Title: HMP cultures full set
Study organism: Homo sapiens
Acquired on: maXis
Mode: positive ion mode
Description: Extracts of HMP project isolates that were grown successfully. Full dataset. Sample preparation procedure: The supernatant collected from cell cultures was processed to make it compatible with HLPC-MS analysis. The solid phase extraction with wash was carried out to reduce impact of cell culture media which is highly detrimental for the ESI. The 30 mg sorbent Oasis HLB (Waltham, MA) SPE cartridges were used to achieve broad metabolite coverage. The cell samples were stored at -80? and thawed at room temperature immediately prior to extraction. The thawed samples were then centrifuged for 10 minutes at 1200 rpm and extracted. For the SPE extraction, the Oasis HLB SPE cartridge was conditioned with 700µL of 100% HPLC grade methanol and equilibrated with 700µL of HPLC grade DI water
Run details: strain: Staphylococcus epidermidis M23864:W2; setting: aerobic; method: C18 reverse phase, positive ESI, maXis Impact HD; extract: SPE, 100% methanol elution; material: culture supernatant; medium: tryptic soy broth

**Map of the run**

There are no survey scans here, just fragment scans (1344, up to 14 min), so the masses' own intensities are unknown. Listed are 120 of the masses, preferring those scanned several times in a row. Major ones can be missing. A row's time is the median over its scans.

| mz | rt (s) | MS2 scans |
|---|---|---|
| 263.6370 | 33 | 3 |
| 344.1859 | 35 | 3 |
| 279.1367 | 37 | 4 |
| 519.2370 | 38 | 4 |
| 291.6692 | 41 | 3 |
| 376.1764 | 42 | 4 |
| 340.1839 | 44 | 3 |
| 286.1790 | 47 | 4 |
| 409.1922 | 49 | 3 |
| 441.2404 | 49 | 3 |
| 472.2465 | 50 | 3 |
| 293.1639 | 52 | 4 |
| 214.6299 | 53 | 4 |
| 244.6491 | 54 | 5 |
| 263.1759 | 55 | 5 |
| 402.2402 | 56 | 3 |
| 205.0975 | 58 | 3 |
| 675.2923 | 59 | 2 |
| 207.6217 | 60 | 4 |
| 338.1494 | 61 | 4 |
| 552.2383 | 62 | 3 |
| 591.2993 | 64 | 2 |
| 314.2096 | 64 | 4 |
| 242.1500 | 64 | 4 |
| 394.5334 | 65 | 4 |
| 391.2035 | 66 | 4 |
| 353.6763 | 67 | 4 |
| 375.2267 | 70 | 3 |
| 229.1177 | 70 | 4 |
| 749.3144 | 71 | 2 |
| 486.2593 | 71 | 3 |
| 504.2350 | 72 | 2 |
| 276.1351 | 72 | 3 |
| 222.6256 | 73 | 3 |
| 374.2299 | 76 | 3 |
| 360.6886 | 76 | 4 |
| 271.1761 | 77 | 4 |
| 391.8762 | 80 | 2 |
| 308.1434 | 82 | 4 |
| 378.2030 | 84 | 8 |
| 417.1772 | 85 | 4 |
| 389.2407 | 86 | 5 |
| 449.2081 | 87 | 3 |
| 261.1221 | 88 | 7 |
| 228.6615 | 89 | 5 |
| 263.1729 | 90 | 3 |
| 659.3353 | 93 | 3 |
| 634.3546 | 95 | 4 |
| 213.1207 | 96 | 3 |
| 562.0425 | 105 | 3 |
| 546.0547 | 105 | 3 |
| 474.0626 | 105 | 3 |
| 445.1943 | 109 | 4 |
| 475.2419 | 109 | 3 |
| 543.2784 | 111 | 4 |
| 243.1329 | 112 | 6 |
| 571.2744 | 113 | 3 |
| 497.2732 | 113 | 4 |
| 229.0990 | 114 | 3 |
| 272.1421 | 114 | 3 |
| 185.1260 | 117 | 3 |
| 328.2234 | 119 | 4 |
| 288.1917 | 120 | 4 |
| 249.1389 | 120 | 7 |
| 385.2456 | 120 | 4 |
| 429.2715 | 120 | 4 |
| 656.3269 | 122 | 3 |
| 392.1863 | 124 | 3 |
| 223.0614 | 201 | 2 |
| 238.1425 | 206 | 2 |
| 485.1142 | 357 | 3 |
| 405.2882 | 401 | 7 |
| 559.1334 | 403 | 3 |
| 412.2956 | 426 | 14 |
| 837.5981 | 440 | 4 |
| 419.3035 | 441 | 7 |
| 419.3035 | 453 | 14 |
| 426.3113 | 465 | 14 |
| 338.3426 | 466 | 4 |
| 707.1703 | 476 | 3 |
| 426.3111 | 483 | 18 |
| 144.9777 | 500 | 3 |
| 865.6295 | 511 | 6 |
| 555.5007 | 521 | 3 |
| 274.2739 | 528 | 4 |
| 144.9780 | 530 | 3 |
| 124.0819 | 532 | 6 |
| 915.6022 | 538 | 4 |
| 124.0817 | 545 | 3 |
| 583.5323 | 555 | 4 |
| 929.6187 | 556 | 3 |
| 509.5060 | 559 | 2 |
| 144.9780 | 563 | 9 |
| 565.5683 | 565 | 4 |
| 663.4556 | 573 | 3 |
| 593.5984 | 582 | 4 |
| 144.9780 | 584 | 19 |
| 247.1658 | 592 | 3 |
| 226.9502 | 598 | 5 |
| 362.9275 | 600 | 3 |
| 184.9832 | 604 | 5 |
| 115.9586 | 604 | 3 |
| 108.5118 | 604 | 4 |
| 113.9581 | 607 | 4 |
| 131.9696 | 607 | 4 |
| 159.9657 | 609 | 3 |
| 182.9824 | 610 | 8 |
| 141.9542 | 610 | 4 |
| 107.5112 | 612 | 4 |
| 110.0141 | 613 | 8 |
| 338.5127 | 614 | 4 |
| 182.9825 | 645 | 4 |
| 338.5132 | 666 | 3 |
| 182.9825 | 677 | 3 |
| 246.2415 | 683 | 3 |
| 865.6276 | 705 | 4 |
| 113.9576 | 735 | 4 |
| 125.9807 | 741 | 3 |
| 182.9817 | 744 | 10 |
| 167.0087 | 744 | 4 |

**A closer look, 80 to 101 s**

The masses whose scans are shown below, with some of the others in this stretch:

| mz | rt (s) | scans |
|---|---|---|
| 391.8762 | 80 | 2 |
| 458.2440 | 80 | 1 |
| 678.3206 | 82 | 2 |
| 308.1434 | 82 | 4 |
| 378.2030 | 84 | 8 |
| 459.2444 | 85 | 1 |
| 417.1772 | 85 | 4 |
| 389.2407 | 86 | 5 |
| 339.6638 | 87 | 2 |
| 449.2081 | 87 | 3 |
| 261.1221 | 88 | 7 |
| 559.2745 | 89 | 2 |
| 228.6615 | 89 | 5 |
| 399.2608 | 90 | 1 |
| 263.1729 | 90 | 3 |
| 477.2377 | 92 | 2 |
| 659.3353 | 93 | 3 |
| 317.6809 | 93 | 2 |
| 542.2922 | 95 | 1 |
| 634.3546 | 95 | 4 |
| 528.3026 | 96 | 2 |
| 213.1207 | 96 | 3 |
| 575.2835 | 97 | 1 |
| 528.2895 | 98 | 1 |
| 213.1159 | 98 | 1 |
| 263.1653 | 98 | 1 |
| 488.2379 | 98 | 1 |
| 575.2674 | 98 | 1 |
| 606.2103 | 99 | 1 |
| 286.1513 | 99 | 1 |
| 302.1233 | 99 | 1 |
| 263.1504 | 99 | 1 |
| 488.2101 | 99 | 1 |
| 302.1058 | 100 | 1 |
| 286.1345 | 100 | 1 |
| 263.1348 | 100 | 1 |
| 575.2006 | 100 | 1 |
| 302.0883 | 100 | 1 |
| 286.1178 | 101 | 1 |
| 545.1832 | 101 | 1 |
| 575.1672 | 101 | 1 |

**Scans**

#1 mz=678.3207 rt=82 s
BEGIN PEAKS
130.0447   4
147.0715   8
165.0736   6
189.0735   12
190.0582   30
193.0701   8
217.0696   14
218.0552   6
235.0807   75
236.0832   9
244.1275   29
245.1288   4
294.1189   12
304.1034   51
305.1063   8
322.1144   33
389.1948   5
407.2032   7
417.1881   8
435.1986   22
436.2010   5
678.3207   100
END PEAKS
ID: Ion formula probably C29H44N9O10+.

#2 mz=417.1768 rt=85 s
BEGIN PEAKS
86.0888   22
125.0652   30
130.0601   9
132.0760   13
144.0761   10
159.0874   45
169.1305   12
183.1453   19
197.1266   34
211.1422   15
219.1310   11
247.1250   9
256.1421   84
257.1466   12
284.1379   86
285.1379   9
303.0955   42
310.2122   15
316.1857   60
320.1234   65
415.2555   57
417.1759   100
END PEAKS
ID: Assigned product ions: 320.1234 C15H18N3O5+, 284.1379 C16H18N3O2+, 256.1421 C15H18N3O+. Likely O=C(O)CC(NC(=O)C(Cc1c[nH]c2ccccc12)NC(=O)C1CCCN1)C(=O)O or a close isomer (C20H24N4O6, [M+H]+).

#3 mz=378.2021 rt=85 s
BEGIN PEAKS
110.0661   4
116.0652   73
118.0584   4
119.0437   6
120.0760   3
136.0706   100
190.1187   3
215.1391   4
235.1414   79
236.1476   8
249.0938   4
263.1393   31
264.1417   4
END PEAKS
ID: Fragments: 263.1393 C14H19N2O3+, 136.0706 C3H10N3O3+, 119.0437 C3H7N2O3+. Ion C19H28N3O5+, likely [M+H]+ of C19H27N3O5; structure open. Likely class: Carboxylic acids and derivatives.
Structure candidates for C19H27N3O5 [M+H]+, most likely first:
  Tyr-Val-Pro, CC(C)C(NC(=O)C(N)Cc1ccc(O)cc1)C(=O)N1CCCC1C(=O)O, p=0.15
  Val-Tyr-Pro, CC(C)C(N)C(=O)NC(Cc1ccc(O)cc1)C(=O)N1CCCC1C(=O)O, p=0.07
  something else, p=0.78

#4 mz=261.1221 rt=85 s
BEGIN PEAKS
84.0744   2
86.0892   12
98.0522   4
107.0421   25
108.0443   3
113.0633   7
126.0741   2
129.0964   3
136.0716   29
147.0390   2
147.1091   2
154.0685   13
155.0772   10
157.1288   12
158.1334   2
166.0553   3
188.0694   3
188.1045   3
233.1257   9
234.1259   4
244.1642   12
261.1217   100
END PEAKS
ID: Ion formula probably C14H17N2O3+. A better scan would help confirm this. Much of the strong signal is not assigned to this ion.

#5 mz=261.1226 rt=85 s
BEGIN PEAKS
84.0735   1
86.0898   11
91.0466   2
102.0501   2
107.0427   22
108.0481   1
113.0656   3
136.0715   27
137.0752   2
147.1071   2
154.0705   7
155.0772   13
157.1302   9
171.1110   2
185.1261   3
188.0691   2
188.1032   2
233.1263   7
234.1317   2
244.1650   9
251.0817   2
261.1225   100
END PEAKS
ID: Ion formula probably C14H17N2O3+. A better scan would help confirm this.

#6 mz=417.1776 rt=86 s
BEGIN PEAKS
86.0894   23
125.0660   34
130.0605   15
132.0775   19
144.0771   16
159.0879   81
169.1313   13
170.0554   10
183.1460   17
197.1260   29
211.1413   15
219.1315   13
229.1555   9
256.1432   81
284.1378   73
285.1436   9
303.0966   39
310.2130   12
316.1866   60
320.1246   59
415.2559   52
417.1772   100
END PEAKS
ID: Peaks explained: 256.1432 C15H18N3O+, 159.0879 C5H11N4O2+. Likely O=C(O)CC(NC(=O)C(Cc1c[nH]c2ccccc12)NC(=O)C1CCCN1)C(=O)O or a close isomer (C20H24N4O6, [M+H]+).

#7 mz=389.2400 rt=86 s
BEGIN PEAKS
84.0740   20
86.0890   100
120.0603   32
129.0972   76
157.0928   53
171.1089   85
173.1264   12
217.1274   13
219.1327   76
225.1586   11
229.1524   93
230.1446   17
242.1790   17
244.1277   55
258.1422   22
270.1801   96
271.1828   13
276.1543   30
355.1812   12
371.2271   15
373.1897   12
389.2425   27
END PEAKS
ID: Composition C17H33N4O6+; not identified further. A better scan would help confirm this.

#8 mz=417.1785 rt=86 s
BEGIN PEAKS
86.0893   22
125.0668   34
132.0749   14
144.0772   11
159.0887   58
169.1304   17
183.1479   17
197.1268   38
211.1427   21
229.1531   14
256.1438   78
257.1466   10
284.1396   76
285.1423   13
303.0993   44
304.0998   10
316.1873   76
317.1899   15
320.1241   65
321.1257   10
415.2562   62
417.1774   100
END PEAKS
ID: Fragment formulas: 284.1396 C16H18N3O2+, 256.1438 C15H18N3O+. Likely O=C(O)CC(NC(=O)C(Cc1c[nH]c2ccccc12)NC(=O)C1CCCN1)C(=O)O or a close isomer (C20H24N4O6, [M+H]+).

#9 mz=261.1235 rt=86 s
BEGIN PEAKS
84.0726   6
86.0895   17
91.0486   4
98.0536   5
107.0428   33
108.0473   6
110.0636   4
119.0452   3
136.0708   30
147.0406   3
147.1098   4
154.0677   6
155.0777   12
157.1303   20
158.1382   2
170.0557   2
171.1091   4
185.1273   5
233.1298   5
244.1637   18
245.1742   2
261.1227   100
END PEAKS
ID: Ion formula probably C14H17N2O3+. Much of the strong signal is not assigned to this ion.

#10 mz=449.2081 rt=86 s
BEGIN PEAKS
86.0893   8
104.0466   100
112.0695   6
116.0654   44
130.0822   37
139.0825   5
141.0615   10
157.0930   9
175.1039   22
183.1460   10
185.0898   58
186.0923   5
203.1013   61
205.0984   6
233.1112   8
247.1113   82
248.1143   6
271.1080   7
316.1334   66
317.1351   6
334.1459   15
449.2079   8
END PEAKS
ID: [M+H]+ of C18H32N4O7S; a weak lead is CSCCC(NC(=O)C(NC(=O)C(N)C(C)O)C(C)O)C(=O)N1CCCC1C(=O)O or something close to it. Likely class: Carboxylic acids and derivatives.

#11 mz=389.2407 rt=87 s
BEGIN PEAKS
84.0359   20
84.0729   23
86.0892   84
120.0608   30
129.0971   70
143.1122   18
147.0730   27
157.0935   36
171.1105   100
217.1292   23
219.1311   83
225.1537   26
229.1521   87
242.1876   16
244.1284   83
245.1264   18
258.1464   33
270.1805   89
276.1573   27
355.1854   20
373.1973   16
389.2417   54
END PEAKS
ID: Ion formula probably C17H33N4O6+. A better scan would help confirm this.

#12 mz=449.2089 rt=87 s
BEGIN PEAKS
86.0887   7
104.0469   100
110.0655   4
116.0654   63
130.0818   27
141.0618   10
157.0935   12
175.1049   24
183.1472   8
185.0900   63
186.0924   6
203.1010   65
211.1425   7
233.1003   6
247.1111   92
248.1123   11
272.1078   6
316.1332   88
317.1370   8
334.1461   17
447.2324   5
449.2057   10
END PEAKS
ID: Fragments: 247.1111 C10H19N2O3S+, 211.1425 C11H19N2O2+, 203.1010 C8H15N2O4+. [M+H]+ of C18H32N4O7S; a weak lead is CSCCC(NC(=O)C(NC(=O)C(N)C(C)O)C(C)O)C(=O)N1CCCC1C(=O)O or something close to it. Likely class: Carboxylic acids and derivatives.

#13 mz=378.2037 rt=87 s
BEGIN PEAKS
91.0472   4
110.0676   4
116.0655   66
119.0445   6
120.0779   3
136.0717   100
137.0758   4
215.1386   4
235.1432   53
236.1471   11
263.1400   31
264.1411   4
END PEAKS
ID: Ion C19H28N3O5+, likely [M+H]+ of C19H27N3O5; structure open. Likely class: Carboxylic acids and derivatives.
Structure candidates for C19H27N3O5 [M+H]+, most likely first:
  Val-Tyr-Pro, CC(C)C(N)C(=O)NC(Cc1ccc(O)cc1)C(=O)N1CCCC1C(=O)O, p=0.27
  Tyr-Val-Pro, CC(C)C(NC(=O)C(N)Cc1ccc(O)cc1)C(=O)N1CCCC1C(=O)O, p=0.20
  something else, p=0.53

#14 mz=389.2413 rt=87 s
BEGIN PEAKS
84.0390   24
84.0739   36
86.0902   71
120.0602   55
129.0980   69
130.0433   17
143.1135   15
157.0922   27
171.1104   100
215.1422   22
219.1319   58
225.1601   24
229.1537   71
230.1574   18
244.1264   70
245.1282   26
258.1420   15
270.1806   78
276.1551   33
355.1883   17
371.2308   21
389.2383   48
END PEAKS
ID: Ion formula probably C17H33N4O6+. A better scan would help confirm this.

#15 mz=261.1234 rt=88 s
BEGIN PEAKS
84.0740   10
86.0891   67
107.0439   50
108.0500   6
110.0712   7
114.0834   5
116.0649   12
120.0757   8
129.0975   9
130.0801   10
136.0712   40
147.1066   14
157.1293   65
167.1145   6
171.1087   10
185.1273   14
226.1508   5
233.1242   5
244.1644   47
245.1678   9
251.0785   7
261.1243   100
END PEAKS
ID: Ion C14H17N2O3+, likely [M+H]+ of C14H16N2O3; structure open. Much of the strong signal is not assigned to this ion.

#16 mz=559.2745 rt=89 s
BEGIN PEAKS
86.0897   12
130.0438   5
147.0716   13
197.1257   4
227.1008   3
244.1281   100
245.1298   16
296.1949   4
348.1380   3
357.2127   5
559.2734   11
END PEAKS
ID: Ion C23H39N6O10+, likely [M+H]+ of C23H38N6O10; structure open. Likely class: Polypeptides.

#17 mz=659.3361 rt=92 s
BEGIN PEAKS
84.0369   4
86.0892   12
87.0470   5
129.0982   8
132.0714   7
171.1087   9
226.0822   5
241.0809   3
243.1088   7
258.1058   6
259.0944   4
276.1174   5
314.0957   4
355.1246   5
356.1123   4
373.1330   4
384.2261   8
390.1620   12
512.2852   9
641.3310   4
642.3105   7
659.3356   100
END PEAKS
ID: Assigned ions: 642.3105 C27H44N7O11+, 384.2261 C22H30N3O3+. Ion C27H47N8O11+, likely [M+H]+ of C27H46N8O11; structure open. Likely class: Polypeptides.

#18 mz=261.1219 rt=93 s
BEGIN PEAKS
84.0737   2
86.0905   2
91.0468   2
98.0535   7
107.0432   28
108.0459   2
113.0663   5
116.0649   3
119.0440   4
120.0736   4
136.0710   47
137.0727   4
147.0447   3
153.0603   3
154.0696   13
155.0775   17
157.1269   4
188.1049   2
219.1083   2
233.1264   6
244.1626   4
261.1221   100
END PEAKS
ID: Ion formula probably C14H17N2O3+. A better scan would help confirm this. Much of the strong signal is not assigned to this ion.

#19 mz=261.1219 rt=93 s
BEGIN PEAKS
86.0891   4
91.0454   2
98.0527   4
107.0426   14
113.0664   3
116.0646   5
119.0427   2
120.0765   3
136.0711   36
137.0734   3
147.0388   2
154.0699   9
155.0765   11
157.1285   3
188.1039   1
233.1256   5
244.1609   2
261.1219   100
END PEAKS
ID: Ion formula probably C14H17N2O3+. A better scan would help confirm this.

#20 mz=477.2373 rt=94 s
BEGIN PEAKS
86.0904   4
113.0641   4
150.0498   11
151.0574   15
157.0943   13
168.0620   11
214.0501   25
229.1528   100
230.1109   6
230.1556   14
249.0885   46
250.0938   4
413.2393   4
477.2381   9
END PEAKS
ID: Fragment formulas: 229.1528 C11H21N2O3+, 168.0620 C3H10N3O5+, 151.0574 C9H11S+, 150.0498 C3H8N3O4+. Ion C20H37N4O7S+, likely [M+H]+ of C20H36N4O7S; structure open. Likely class: Polypeptides.
Structure candidates for C20H36N4O7S [M+H]+, most likely first:
  CCC(C)C(NC(=O)C1CCCN1C(=O)C(CCS(C)=O)NC(=O)C(N)C(C)O)C(=O)O (in silico), p=0.08
  CC(C)CC(NC(=O)C1CCCN1C(=O)C(CCS(C)=O)NC(=O)C(N)C(C)O)C(=O)O (in silico), p=0.03
  something else, p=0.89

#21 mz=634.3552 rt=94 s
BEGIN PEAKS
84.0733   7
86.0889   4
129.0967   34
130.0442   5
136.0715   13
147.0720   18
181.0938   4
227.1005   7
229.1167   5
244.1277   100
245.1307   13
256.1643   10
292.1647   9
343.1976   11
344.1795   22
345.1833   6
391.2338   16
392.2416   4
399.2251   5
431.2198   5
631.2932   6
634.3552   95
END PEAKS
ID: Ion formula probably C30H48N7O8+.
Structure candidates for C30H47N7O8 [M+H]+, most likely first:
  CC(C)C(NC(=O)C(CCCCN)NC(=O)C(N)Cc1ccc(O)cc1)C(=O)N1CCCC1C(=O)NC(CCC(N)=O)C(=O)O (in silico), p=0.20
  something else, p=0.80

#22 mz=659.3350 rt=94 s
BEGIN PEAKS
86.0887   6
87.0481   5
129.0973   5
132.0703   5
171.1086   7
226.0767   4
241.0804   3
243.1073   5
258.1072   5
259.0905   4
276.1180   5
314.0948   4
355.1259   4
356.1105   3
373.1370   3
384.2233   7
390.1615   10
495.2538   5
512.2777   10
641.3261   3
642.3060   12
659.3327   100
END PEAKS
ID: Ion C27H47N8O11+, likely [M+H]+ of C27H46N8O11; structure open. Likely class: Polypeptides.

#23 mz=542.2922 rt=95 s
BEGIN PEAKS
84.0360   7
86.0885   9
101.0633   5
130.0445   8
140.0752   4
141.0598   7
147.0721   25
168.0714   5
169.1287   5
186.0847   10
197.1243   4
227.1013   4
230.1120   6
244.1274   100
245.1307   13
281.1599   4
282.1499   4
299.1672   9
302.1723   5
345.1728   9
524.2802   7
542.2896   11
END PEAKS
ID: Ion C23H40N7O8+, likely [M+H]+ of C23H39N7O8; structure open. Likely class: Polypeptides.

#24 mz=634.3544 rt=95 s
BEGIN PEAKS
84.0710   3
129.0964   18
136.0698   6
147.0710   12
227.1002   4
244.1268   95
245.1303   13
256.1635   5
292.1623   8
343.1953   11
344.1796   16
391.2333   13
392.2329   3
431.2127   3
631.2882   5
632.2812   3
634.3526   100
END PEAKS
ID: Ion formula probably C30H48N7O8+.
Structure candidates for C30H47N7O8 [M+H]+, most likely first:
  CC(C)C(NC(=O)C(CCCCN)NC(=O)C(N)Cc1ccc(O)cc1)C(=O)N1CCCC1C(=O)NC(CCC(N)=O)C(=O)O (in silico), p=0.20
  something else, p=0.80

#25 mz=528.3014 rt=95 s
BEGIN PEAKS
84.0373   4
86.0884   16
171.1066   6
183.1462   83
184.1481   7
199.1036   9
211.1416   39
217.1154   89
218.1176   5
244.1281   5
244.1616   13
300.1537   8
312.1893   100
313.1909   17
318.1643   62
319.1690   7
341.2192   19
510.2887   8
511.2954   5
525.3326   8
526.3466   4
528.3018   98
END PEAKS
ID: Ion C24H42N5O8+, likely [M+H]+ of C24H41N5O8; structure open. Likely class: Polypeptides.
Structure candidates for C24H41N5O8 [M+H]+, most likely first:
  CCC(C)C(NC(=O)C1CCCN1)C(=O)NC(C(=O)N1CCCC1C(=O)NC(C(=O)O)C(C)O)C(C)O (in silico), p=0.08
  CC(C)CC(NC(=O)C1CCCN1)C(=O)NC(C(=O)N1CCCC1C(=O)NC(C(=O)O)C(C)O)C(C)O (in silico), p=0.05
  something else, p=0.87

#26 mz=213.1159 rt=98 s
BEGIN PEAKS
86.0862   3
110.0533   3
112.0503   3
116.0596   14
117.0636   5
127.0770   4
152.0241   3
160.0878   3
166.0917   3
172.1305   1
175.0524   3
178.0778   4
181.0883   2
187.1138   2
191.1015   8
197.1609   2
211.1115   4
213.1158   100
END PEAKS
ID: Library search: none. No formula scored well. Mass differences fit CH4O to 181.0883, H2O + NH3 to 178.0778.

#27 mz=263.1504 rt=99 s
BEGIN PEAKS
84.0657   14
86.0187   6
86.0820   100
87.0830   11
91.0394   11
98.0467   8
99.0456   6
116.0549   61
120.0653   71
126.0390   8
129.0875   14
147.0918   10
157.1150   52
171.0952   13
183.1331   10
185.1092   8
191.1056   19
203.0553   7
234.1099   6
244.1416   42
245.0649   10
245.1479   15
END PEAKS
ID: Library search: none. No formula scored well. Low-mass fragments fit 91.0394 C3H7O3+.

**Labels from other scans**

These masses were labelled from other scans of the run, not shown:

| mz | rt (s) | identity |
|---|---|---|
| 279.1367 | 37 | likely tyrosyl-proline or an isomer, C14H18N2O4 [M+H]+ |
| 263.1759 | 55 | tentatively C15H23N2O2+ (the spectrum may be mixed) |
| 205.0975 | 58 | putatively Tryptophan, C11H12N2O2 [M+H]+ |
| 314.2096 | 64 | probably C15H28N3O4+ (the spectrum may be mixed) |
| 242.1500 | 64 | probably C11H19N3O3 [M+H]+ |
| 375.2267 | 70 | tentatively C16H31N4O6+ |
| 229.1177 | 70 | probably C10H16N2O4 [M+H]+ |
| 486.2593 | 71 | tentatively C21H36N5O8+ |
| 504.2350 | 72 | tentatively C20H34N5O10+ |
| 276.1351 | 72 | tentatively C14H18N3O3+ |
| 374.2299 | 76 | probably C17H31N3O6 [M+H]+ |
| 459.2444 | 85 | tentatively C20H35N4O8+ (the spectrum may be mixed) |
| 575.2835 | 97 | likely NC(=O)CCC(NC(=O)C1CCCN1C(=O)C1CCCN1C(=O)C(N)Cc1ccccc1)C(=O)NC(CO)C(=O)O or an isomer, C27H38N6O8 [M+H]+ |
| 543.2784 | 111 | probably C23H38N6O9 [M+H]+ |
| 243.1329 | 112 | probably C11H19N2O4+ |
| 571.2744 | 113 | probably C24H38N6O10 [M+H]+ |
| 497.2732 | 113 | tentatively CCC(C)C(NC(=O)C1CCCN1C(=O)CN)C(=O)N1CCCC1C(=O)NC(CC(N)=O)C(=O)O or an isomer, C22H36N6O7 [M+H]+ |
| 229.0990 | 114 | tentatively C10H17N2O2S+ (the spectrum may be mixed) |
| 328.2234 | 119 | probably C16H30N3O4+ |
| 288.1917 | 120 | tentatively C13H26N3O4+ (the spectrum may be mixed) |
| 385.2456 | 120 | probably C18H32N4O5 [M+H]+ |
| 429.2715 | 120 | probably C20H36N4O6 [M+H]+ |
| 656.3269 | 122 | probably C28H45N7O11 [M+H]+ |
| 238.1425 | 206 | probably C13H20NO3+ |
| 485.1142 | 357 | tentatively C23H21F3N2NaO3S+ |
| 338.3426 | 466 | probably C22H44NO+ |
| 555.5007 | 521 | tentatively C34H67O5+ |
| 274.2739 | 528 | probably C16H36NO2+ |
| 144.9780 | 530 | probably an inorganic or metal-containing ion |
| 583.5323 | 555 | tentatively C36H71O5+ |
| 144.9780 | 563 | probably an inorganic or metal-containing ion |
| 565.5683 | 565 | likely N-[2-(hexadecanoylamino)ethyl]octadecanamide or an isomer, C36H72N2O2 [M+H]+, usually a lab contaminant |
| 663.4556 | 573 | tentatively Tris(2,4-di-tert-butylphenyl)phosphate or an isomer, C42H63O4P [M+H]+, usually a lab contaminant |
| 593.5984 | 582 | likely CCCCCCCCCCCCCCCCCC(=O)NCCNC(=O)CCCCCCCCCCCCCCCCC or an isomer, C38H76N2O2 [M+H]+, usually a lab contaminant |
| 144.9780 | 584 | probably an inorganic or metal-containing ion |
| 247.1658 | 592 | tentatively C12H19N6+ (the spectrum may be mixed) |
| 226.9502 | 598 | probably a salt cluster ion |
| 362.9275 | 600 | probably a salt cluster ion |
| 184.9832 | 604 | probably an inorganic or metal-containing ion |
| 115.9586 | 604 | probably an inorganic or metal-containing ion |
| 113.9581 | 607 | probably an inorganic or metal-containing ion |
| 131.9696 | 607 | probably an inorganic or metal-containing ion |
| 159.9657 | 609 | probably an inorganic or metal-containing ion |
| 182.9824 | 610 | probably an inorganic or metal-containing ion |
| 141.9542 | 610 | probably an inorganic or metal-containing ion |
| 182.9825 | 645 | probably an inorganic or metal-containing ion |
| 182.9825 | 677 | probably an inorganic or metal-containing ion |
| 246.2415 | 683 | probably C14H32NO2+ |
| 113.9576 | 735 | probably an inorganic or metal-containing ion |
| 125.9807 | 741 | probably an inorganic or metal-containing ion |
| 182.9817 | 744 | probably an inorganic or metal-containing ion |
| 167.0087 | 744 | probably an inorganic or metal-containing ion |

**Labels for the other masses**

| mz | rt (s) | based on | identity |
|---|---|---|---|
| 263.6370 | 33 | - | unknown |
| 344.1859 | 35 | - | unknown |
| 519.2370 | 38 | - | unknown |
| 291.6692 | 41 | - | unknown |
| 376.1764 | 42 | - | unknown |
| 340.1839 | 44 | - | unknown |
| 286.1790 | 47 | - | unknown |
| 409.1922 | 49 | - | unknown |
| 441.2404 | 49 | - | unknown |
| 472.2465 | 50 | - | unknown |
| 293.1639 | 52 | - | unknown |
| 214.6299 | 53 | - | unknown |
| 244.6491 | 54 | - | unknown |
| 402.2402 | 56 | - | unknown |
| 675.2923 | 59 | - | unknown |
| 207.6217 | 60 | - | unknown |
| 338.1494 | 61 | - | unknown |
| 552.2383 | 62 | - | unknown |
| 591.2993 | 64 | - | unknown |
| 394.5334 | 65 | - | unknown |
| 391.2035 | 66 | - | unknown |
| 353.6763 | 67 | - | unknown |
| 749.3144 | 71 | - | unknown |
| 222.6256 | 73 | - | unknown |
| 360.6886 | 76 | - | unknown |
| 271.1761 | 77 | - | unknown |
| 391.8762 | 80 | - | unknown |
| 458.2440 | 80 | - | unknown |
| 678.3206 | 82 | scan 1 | tentatively C29H44N9O10+ |
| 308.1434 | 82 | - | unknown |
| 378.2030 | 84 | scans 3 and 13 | probably C19H27N3O5 [M+H]+ |
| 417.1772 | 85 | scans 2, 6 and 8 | likely O=C(O)CC(NC(=O)C(Cc1c[nH]c2ccccc12)NC(=O)C1CCCN1)C(=O)O or an isomer, C20H24N4O6 [M+H]+ |
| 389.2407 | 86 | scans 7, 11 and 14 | probably C17H33N4O6+ |
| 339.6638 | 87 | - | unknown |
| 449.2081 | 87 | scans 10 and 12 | tentatively CSCCC(NC(=O)C(NC(=O)C(N)C(C)O)C(C)O)C(=O)N1CCCC1C(=O)O or an isomer, C18H32N4O7S [M+H]+ |
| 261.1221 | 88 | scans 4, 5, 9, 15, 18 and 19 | probably C14H16N2O3 [M+H]+ (the spectrum may be mixed) |
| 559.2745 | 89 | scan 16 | probably C23H38N6O10 [M+H]+ |
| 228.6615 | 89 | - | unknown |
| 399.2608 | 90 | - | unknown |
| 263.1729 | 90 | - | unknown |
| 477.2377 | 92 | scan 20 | probably C20H36N4O7S [M+H]+ |
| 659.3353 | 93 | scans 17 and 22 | probably C27H46N8O11 [M+H]+ |
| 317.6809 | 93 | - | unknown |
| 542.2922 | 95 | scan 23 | probably C23H39N7O8 [M+H]+ |
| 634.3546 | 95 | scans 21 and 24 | tentatively C30H48N7O8+ |
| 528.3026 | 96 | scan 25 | probably C24H41N5O8 [M+H]+ |
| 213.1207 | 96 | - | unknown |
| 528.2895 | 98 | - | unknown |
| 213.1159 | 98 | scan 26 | unknown |
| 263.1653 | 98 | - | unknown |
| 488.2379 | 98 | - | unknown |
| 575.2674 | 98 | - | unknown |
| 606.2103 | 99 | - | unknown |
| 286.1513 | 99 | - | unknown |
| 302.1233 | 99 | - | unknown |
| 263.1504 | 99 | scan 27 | unknown |
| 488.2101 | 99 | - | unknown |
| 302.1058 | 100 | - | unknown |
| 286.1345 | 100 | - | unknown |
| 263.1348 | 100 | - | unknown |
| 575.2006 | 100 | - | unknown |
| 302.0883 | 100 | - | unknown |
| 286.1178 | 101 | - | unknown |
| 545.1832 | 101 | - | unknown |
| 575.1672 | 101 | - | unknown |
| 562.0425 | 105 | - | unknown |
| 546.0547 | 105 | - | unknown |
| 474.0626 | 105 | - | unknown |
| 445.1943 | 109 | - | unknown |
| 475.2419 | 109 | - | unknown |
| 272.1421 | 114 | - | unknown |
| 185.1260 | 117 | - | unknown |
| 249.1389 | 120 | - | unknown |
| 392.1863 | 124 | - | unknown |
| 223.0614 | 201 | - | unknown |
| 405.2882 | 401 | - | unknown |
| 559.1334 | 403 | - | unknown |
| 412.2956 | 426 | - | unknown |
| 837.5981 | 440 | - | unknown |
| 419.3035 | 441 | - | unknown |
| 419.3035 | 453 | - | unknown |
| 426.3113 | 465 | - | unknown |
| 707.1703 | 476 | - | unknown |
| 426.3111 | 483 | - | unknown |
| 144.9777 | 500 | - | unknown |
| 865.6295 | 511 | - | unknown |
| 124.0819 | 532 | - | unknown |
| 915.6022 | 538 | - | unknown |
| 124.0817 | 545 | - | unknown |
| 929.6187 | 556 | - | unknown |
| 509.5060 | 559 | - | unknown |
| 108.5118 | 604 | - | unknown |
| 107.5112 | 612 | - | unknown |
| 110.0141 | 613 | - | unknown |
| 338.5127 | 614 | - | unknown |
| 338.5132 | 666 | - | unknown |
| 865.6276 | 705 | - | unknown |